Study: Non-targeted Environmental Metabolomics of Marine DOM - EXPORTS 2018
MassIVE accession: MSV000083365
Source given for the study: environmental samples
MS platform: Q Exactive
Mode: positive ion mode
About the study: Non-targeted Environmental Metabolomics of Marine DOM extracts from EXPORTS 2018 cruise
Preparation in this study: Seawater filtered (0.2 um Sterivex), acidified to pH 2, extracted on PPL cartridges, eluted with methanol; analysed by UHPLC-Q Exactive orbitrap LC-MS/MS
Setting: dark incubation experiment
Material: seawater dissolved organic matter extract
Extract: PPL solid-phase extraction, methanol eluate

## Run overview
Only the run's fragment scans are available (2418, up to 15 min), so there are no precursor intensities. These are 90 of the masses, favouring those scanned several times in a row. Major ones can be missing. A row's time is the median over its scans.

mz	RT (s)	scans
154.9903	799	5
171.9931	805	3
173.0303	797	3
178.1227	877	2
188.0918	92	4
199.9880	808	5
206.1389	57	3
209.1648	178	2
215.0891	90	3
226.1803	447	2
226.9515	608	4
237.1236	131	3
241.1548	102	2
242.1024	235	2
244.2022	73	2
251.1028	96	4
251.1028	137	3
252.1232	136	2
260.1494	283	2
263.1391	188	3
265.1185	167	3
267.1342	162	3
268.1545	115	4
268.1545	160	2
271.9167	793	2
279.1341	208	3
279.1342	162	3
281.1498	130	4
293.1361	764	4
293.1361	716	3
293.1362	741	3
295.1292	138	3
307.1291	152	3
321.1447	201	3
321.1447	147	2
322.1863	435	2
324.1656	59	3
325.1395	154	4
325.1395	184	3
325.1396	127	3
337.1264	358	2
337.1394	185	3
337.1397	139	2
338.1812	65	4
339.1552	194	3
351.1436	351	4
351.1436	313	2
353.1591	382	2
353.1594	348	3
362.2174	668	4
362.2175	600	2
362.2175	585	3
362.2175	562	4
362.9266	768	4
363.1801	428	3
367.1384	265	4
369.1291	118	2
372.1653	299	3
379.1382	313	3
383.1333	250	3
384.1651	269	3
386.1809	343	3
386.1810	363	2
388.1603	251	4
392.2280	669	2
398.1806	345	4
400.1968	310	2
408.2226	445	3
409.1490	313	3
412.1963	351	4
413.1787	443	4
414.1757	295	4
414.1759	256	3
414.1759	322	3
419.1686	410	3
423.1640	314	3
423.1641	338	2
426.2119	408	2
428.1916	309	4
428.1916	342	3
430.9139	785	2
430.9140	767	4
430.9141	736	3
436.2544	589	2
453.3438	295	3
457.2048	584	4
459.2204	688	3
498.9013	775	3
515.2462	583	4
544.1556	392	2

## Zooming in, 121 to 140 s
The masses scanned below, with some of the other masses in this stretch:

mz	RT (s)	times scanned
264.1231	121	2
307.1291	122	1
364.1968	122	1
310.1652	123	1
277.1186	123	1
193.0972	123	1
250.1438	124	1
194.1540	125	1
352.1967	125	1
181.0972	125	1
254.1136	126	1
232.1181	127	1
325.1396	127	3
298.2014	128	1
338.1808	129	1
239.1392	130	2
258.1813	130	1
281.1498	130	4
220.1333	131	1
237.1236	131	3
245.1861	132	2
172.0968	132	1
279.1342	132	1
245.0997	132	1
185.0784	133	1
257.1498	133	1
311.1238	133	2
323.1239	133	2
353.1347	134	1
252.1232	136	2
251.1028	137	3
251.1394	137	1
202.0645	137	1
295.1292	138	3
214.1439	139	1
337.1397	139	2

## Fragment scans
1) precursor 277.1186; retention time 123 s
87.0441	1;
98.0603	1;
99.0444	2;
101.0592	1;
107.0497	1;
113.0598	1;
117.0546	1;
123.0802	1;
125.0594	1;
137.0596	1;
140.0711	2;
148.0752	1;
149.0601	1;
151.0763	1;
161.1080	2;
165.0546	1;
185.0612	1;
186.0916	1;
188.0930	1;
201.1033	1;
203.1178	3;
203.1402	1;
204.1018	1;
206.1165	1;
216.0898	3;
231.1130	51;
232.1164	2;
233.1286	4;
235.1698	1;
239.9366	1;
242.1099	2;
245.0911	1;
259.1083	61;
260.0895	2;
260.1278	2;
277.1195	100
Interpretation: Composition C14H17N2O4+; not identified further.
Peak formulas, by exact mass: 277.1195 C14H17N2O4+ (precursor) | 259.1083 C14H15N2O3+ loss of H2O | 233.1286 C13H17N2O2+ loss of CO2 | 231.1130 C13H15N2O2+ loss of CH2O2 | 203.1178 C12H15N2O+ loss of C2H2O3

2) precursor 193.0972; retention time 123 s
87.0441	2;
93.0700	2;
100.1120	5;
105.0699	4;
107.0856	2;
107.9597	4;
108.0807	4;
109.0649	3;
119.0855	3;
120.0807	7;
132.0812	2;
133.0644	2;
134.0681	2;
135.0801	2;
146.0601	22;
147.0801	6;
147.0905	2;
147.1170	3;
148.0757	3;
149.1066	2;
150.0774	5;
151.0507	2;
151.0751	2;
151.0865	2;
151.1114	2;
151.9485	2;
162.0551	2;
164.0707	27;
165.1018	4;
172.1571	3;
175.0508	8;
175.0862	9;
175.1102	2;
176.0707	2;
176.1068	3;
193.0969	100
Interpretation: Composition C10H13N2O2+; not identified further.
Peak formulas, by exact mass: 193.0969 C10H13N2O2+ (precursor) | 176.0707 C10H10NO2+ loss of NH3 | 175.0862 C10H11N2O+ loss of H2O | 165.1018 C9H13N2O+ loss of CO | 164.0707 C9H10NO2+ loss of CH3N | 162.0551 C9H8NO2+ loss of CH5N | 151.0865 C8H11N2O+ loss of C2H2O | 151.0751 C9H11O2+ loss of CH2N2 | 151.0507 C7H7N2O2+ loss of C3H6 | 149.1066 C9H13N2+ loss of CO2 | 148.0757 C9H10NO+ loss of CH3NO | 146.0601 C9H8NO+ loss of CH5NO | 135.0801 C9H11O+ loss of CH2N2O | 133.0644 C9H9O+ loss of CH4N2O | 132.0812 C9H10N+ loss of CH3NO2 | 120.0807 C8H10N+ loss of C2H3NO2 | 119.0855 C9H11+ loss of CH2N2O2 | 109.0649 C7H9O+ loss of C3H4N2O | 108.0807 C7H10N+ loss of C3H3NO2 | 107.0856 C8H11+ loss of C2H2N2O2 | 105.0699 C8H9+ loss of C2H4N2O2 | 93.0700 C7H9+ | 87.0441 C4H7O2+

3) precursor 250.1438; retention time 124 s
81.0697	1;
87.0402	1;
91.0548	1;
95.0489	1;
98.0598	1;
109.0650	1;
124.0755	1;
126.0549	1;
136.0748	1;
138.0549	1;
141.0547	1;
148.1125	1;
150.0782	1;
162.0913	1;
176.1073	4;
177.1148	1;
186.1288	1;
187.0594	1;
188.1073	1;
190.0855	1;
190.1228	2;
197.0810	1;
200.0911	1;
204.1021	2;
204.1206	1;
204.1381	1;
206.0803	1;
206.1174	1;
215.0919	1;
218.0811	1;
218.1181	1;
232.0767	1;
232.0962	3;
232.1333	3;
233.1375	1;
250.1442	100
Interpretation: Composition C14H20NO3+; not identified further.
Peak formulas, by exact mass: 250.1442 C14H20NO3+ (precursor) | 232.1333 C14H18NO2+ loss of H2O | 218.1181 C13H16NO2+ loss of CH4O | 206.1174 C12H16NO2+ loss of C2H4O | 206.0803 C11H12NO3+ loss of C3H8 | 204.1381 C13H18NO+ loss of CH2O2 | 204.1021 C12H14NO2+ loss of C2H6O | 190.1228 C12H16NO+ loss of C2H4O2 | 190.0855 C11H12NO2+ loss of C3H8O | 188.1073 C12H14NO+ loss of C2H6O2 | 186.1288 C13H16N+ loss of CH2O2 + H2O | 176.1073 C11H14NO+ loss of C3H6O2 | 162.0913 C10H12NO+ loss of C4H8O2 | 148.1125 C10H14N+ | 141.0547 C7H9O3+ | 138.0549 C7H8NO2+ | 126.0549 C6H8NO2+ | 124.0755 C7H10NO+ | 109.0650 C7H9O+ | 98.0598 C5H8NO+ | 95.0489 C6H7O+ | 91.0548 C7H7+ | 81.0697 C6H9+

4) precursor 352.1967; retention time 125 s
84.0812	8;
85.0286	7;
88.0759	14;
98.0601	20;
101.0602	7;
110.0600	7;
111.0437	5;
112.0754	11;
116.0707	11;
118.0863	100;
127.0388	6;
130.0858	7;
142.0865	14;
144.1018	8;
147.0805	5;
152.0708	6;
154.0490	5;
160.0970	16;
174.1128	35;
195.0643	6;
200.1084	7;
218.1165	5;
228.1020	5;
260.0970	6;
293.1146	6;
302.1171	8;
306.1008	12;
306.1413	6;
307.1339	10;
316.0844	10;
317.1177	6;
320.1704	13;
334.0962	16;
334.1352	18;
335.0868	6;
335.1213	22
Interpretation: Ion C15H30NO8+, likely [M+H]+ of C15H29NO8; structure open. Class: Organooxygen compounds.
Peak formulas, by exact mass: 320.1704 C14H26NO7+ loss of CH4O | 174.1128 C8H16NO3+ | 160.0970 C7H14NO3+ | 154.0490 C7H8NO3+ | 152.0708 C8H10NO2+ | 147.0805 C10H11O+ | 144.1018 C7H14NO2+ | 142.0865 C7H12NO2+ | 130.0858 C6H12NO2+ | 127.0388 C6H7O3+ | 118.0863 C5H12NO2+ | 116.0707 C5H10NO2+ | 112.0754 C6H10NO+ | 111.0437 C6H7O2+ | 110.0600 C6H8NO+ | 101.0602 C5H9O2+ | 98.0601 C5H8NO+ | 88.0759 C4H10NO+ | 85.0286 C4H5O2+ | 84.0812 C5H10N+

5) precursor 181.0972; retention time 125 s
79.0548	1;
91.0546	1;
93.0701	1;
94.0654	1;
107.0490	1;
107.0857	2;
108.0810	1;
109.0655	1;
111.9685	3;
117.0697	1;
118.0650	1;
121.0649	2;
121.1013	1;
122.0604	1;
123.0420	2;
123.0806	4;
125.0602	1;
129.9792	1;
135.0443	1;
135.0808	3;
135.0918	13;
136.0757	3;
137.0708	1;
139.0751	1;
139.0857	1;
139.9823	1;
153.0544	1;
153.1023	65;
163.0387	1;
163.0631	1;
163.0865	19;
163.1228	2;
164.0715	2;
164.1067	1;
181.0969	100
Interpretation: Composition C9H13N2O2+; not identified further.
Peak formulas, by exact mass: 181.0969 C9H13N2O2+ (precursor) | 163.0865 C9H11N2O+ loss of H2O | 153.1023 C8H13N2O+ loss of CO | 136.0757 C8H10NO+ loss of CH3NO | 135.0918 C8H11N2+ loss of CH2O2

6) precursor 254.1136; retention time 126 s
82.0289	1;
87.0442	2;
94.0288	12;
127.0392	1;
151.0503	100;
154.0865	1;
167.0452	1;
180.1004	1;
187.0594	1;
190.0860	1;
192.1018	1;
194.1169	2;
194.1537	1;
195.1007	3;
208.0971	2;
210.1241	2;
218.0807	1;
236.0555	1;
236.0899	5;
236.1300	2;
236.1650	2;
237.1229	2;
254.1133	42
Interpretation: Ion formula probably C11H16N3O4+.
Peak formulas, by exact mass: 254.1133 C11H16N3O4+ (precursor) | 151.0503 C7H7N2O2+ | 94.0288 C5H4NO+

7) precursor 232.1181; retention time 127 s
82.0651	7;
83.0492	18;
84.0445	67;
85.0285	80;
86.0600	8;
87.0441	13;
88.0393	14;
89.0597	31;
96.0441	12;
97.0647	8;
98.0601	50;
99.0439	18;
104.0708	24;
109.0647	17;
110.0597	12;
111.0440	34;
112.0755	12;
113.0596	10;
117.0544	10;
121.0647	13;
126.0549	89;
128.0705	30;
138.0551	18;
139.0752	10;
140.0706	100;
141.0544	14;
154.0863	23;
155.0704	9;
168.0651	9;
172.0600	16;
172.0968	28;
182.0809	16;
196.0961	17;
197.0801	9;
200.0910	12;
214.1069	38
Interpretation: Composition C10H18NO5+; not identified further.
Peak formulas, by exact mass: 214.1069 C10H16NO4+ loss of H2O | 200.0910 C9H14NO4+ loss of CH4O | 197.0801 C10H13O4+ loss of H2O + NH3 | 196.0961 C10H14NO3+ loss of 2 H2O | 182.0809 C9H12NO3+ | 172.0968 C8H14NO3+ loss of C2H4O2 | 172.0600 C7H10NO4+ loss of C3H8O | 168.0651 C8H10NO3+ | 155.0704 C8H11O3+ loss of C2H7NO2 | 154.0863 C8H12NO2+ loss of C2H6O3 | 141.0544 C7H9O3+ loss of C3H9NO2 | 140.0706 C7H10NO2+ loss of C3H8O3 | 139.0752 C8H11O2+ loss of C2H7NO3 | 138.0551 C7H8NO2+ | 128.0705 C6H10NO2+ | 126.0549 C6H8NO2+ | 121.0647 C8H9O+ | 117.0544 C5H9O3+ | 113.0596 C6H9O2+ | 112.0755 C6H10NO+ | 111.0440 C6H7O2+ | 110.0597 C6H8NO+ | 109.0647 C7H9O+ | 104.0708 C4H10NO2+ | 99.0439 C5H7O2+ | 98.0601 C5H8NO+ | 97.0647 C6H9O+ | 96.0441 C5H6NO+ | 89.0597 C4H9O2+ | 88.0393 C3H6NO2+ | 87.0441 C4H7O2+ | 86.0600 C4H8NO+ | 85.0285 C4H5O2+ | 84.0445 C4H6NO+ | 83.0492 C5H7O+ | 82.0651 C5H8N+

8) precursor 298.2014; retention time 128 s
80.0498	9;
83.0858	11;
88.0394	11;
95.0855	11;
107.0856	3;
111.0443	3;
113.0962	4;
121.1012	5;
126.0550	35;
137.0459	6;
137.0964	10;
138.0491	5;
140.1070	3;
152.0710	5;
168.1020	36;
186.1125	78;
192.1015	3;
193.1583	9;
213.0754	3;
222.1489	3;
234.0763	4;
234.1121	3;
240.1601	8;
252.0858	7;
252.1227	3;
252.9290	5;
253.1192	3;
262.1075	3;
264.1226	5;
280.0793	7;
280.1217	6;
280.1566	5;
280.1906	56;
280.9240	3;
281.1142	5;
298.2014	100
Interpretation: Composition C16H28NO4+; not identified further.
Peak formulas, by exact mass: 298.2014 C16H28NO4+ (precursor) | 280.1906 C16H26NO3+ loss of H2O | 240.1601 C13H22NO3+ loss of C3H6O | 222.1489 C13H20NO2+ loss of C3H8O2 | 193.1583 C13H21O+ | 186.1125 C9H16NO3+ | 168.1020 C9H14NO2+ | 152.0710 C8H10NO2+ | 140.1070 C8H14NO+ | 137.0964 C9H13O+ | 126.0550 C6H8NO2+ | 121.1012 C9H13+ | 113.0962 C7H13O+ | 95.0855 C7H11+ | 88.0394 C3H6NO2+ | 83.0858 C6H11+ | 80.0498 C5H6N+

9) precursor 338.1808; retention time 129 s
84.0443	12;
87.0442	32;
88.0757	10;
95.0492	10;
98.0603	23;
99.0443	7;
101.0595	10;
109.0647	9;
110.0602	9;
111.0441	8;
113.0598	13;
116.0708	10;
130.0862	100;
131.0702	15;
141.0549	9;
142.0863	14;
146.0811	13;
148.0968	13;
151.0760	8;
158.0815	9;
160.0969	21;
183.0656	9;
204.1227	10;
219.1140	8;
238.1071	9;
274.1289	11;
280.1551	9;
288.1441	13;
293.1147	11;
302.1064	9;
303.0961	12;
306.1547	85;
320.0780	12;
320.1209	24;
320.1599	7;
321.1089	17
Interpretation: Ion C14H28NO8+, likely [M+H]+ of C14H27NO8; structure open. Class: Organooxygen compounds.
Peak formulas, by exact mass: 306.1547 C13H24NO7+ loss of CH4O | 288.1441 C13H22NO6+ | 274.1289 C12H20NO6+ | 238.1071 C12H16NO4+ | 204.1227 C9H18NO4+ | 183.0656 C9H11O4+ | 160.0969 C7H14NO3+ | 158.0815 C7H12NO3+ | 151.0760 C9H11O2+ | 148.0968 C6H14NO3+ | 146.0811 C6H12NO3+ | 142.0863 C7H12NO2+ | 141.0549 C7H9O3+ | 131.0702 C6H11O3+ | 130.0862 C6H12NO2+ | 116.0708 C5H10NO2+ | 113.0598 C6H9O2+ | 111.0441 C6H7O2+ | 110.0602 C6H8NO+ | 109.0647 C7H9O+ | 101.0595 C5H9O2+ | 99.0443 C5H7O2+ | 98.0603 C5H8NO+ | 95.0492 C6H7O+ | 88.0757 C4H10NO+ | 87.0442 C4H7O2+ | 84.0443 C4H6NO+

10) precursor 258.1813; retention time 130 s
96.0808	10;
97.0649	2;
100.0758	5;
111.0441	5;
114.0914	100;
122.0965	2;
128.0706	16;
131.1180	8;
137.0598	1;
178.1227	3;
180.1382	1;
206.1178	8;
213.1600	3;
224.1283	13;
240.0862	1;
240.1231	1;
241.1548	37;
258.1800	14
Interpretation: Ion C12H24N3O3+, likely [M+H]+ of C12H23N3O3; structure open. Class: Fatty Acyls.
Ranked candidates for C12H23N3O3 [M+H]+: NC(=O)CCCCCNC(=O)CCCCC(N)=O (in silico) (0.18) | not listed (0.82)
Peak formulas, by exact mass: 258.1800 C12H24N3O3+ (precursor) | 241.1548 C12H21N2O3+ loss of NH3 | 131.1180 C6H15N2O+ | 128.0706 C6H10NO2+ | 114.0914 C6H12NO+ | 111.0441 C6H7O2+ | 100.0758 C5H10NO+ | 96.0808 C6H10N+

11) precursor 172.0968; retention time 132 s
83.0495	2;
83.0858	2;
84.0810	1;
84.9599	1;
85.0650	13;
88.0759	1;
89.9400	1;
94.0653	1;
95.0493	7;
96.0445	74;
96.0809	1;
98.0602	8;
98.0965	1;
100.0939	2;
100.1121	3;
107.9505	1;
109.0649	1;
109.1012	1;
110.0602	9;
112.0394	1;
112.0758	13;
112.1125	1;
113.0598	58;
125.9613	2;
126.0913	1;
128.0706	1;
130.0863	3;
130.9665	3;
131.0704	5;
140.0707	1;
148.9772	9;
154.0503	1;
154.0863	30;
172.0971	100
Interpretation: Composition C8H14NO3+; not identified further.
Peak formulas, by exact mass: 172.0971 C8H14NO3+ (precursor) | 154.0863 C8H12NO2+ loss of H2O | 131.0704 C6H11O3+ loss of C2H3N | 113.0598 C6H9O2+ loss of C2H5NO | 112.0758 C6H10NO+ loss of C2H4O2 | 110.0602 C6H8NO+ loss of C2H6O2 | 100.1121 C6H14N+ loss of C2O3 | 98.0602 C5H8NO+ loss of C3H6O2 | 96.0445 C5H6NO+ loss of C3H8O2 | 95.0493 C6H7O+ loss of C2H7NO2 | 85.0650 C5H9O+ loss of C3H5NO2

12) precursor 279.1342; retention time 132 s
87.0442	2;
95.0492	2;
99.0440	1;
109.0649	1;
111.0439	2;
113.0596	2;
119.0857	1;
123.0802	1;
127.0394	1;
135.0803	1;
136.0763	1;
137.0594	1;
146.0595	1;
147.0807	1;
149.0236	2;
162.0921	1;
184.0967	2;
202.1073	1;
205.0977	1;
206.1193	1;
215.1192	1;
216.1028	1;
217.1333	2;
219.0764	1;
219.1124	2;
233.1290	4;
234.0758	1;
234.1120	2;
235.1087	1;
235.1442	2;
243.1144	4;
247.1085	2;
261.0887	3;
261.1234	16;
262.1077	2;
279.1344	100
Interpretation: Ion formula probably C14H19N2O4+.
Peak formulas, by exact mass: 279.1344 C14H19N2O4+ (precursor) | 262.1077 C14H16NO4+ loss of NH3 | 261.1234 C14H17N2O3+ loss of H2O | 247.1085 C13H15N2O3+ loss of CH4O | 235.1442 C13H19N2O2+ loss of CO2 | 235.1087 C12H15N2O3+ loss of C2H4O | 234.1120 C13H16NO3+ loss of CH3NO | 234.0758 C12H12NO4+ loss of C2H7N | 233.1290 C13H17N2O2+ loss of CH2O2 | 219.1124 C12H15N2O2+ loss of C2H4O2 | 219.0764 C11H11N2O3+ loss of C3H8O | 217.1333 C13H17N2O+ loss of CH2O3 | 216.1028 C13H14NO2+ loss of CH5NO2 | 205.0977 C11H13N2O2+ loss of C3H6O2 | 202.1073 C9H16NO4+ loss of C5H3N | 184.0967 C9H14NO3+ loss of C5H5NO | 162.0921 C10H12NO+ | 149.0236 C8H5O3+ | 147.0807 C10H11O+ | 146.0595 C9H8NO+ | 137.0594 C8H9O2+ | 136.0763 C8H10NO+ | 135.0803 C9H11O+ | 127.0394 C6H7O3+ | 119.0857 C9H11+ | 113.0596 C6H9O2+ | 111.0439 C6H7O2+ | 109.0649 C7H9O+ | 99.0440 C5H7O2+ | 95.0492 C6H7O+ | 87.0442 C4H7O2+

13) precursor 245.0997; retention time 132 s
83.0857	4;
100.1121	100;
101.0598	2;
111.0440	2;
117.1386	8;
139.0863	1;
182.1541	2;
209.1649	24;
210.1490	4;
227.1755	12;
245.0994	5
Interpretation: Unknown.

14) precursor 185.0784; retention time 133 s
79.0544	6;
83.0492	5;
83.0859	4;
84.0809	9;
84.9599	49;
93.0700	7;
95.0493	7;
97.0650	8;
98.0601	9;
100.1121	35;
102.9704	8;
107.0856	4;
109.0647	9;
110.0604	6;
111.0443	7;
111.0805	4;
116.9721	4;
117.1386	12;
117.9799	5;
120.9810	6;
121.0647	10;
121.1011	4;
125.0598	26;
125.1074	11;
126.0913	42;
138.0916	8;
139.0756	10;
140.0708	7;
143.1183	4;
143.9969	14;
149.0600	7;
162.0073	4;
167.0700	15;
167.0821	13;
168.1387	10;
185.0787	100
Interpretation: Low-mass fragments fit 140.0708 C7H10NO2+, 111.0443 C6H7O2+, 110.0604 C6H8NO+, 83.0859 C6H11+.

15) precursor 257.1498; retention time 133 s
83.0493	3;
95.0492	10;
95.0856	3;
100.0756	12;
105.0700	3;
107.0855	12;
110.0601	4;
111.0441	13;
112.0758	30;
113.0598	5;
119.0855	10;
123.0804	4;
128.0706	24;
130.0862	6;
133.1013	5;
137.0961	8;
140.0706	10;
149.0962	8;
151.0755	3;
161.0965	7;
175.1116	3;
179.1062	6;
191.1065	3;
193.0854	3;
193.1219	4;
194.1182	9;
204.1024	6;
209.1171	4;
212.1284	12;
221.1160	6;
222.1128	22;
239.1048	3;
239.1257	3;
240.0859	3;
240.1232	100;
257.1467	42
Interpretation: Composition C12H21N2O4+; not identified further.
Peak formulas, by exact mass: 257.1467 C12H21N2O4+ (precursor) | 240.1232 C12H18NO4+ loss of NH3 | 222.1128 C12H16NO3+ loss of H2O + NH3 | 212.1284 C11H18NO3+ loss of CH3NO | 204.1024 C12H14NO2+ loss of 2 H2O + NH3 | 194.1182 C11H16NO2+ loss of CH5NO2 | 179.1062 C11H15O2+ loss of CH6N2O2 | 161.0965 C11H13O+ | 149.0962 C10H13O+ | 140.0706 C7H10NO2+ | 137.0961 C9H13O+ | 133.1013 C10H13+ | 130.0862 C6H12NO2+ | 128.0706 C6H10NO2+ | 119.0855 C9H11+ | 113.0598 C6H9O2+ | 112.0758 C6H10NO+ | 111.0441 C6H7O2+ | 107.0855 C8H11+ | 100.0756 C5H10NO+ | 95.0492 C6H7O+

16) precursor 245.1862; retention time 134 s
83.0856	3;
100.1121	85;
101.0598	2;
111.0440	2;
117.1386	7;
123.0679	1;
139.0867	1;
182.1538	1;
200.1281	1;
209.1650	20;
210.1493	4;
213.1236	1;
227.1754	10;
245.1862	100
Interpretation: Ion C12H25N2O3+, likely [M+H]+ of C12H24N2O3; structure open.
Ranked candidates for C12H24N2O3 [M+H]+: 6-(6-aminohexylamino)-6-oxohexanoic acid, NCCCCCCNC(=O)CCCCC(=O)O (in silico) (0.22) | not listed (0.78)
Peak formulas, by exact mass: 245.1862 C12H25N2O3+ (precursor) | 227.1754 C12H23N2O2+ loss of H2O | 210.1493 C12H20NO2+ loss of H2O + NH3 | 209.1650 C12H21N2O+ loss of 2 H2O | 117.1386 C6H17N2+ | 100.1121 C6H14N+ | 83.0856 C6H11+

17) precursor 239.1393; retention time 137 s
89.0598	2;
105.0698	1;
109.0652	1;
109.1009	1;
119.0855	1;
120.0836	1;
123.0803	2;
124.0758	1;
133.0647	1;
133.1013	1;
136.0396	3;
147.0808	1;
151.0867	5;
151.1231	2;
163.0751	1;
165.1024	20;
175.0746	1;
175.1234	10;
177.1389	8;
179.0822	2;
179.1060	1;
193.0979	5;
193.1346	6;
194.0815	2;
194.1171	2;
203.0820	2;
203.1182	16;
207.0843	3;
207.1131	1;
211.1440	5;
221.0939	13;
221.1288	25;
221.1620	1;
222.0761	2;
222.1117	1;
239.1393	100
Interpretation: Composition C12H19N2O3+; not identified further.
Peak formulas, by exact mass: 239.1393 C12H19N2O3+ (precursor) | 221.1288 C12H17N2O2+ loss of H2O | 211.1440 C11H19N2O2+ loss of CO | 207.1131 C11H15N2O2+ loss of CH4O | 203.1182 C12H15N2O+ loss of 2 H2O | 194.1171 C11H16NO2+ loss of CH3NO | 194.0815 C10H12NO3+ loss of C2H7N | 193.1346 C11H17N2O+ loss of CH2O2 | 193.0979 C10H13N2O2+ loss of C2H6O | 179.1060 C11H15O2+ loss of CH4N2O | 179.0822 C9H11N2O2+ loss of C3H8O | 177.1389 C11H17N2+ loss of CH2O3 | 175.1234 C11H15N2+ loss of CH2O2 + H2O | 165.1024 C9H13N2O+ loss of C3H6O2 | 151.1231 C9H15N2+ loss of C3H4O3 | 151.0867 C8H11N2O+ loss of C4H8O2 | 147.0808 C10H11O+ loss of C2H8N2O2 | 136.0396 C7H6NO2+ | 133.0647 C9H9O+ | 124.0758 C7H10NO+ | 119.0855 C9H11+ | 109.1009 C8H13+ | 109.0652 C7H9O+ | 105.0698 C8H9+

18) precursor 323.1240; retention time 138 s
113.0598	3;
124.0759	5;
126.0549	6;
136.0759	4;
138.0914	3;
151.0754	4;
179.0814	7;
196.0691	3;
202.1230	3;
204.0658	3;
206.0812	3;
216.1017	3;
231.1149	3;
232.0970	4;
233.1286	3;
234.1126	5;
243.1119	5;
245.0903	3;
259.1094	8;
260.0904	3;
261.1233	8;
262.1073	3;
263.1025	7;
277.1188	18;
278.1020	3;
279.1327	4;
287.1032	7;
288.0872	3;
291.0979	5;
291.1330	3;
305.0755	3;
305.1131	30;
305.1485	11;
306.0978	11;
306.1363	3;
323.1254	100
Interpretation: Composition C15H19N2O6+; not identified further.
Peak formulas, by exact mass: 323.1254 C15H19N2O6+ (precursor) | 306.0978 C15H16NO6+ loss of NH3 | 305.1131 C15H17N2O5+ loss of H2O | 291.0979 C14H15N2O5+ loss of CH4O | 288.0872 C15H14NO5+ loss of H2O + NH3 | 287.1032 C15H15N2O4+ loss of 2 H2O | 278.1020 C14H16NO5+ loss of CH3NO | 277.1188 C14H17N2O4+ loss of CH2O2 | 263.1025 C13H15N2O4+ loss of C2H4O2 | 262.1073 C14H16NO4+ loss of CH3NO2 | 261.1233 C14H17N2O3+ loss of CH2O3 | 234.1126 C13H16NO3+ loss of C2H3NO3 | 233.1286 C13H17N2O2+ loss of C2H2O4 | 232.0970 C13H14NO3+ loss of C2H5NO3 | 216.1017 C13H14NO2+ | 206.0812 C11H12NO3+ | 204.0658 C11H10NO3+ | 202.1230 C13H16NO+ | 179.0814 C9H11N2O2+ | 151.0754 C9H11O2+ | 138.0914 C8H12NO+ | 136.0759 C8H10NO+ | 126.0549 C6H8NO2+ | 124.0759 C7H10NO+ | 113.0598 C6H9O2+

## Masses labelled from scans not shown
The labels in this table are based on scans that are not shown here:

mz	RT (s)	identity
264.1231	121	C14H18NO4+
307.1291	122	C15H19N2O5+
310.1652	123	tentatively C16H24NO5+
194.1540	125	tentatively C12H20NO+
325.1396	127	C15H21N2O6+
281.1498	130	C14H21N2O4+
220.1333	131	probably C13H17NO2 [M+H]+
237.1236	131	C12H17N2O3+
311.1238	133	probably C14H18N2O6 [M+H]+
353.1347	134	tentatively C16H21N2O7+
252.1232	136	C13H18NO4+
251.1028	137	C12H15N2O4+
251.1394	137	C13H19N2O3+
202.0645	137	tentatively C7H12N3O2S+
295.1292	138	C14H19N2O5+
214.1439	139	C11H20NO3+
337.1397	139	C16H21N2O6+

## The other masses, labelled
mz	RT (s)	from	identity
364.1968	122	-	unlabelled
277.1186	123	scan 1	C14H17N2O4+
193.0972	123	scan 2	C10H13N2O2+
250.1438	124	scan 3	C14H20NO3+
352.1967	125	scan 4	probably C15H29NO8 [M+H]+
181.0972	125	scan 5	C9H13N2O2+
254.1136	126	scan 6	tentatively C11H16N3O4+
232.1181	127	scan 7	C10H18NO5+
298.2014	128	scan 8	C16H28NO4+
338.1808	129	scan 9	probably C14H27NO8 [M+H]+
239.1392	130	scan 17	C12H19N2O3+
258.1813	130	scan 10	probably C12H23N3O3 [M+H]+
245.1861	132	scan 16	probably C12H24N2O3 [M+H]+
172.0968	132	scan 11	C8H14NO3+
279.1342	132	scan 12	tentatively C14H19N2O4+
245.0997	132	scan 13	unlabelled
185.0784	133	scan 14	unlabelled
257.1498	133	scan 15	C12H21N2O4+
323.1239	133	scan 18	C15H19N2O6+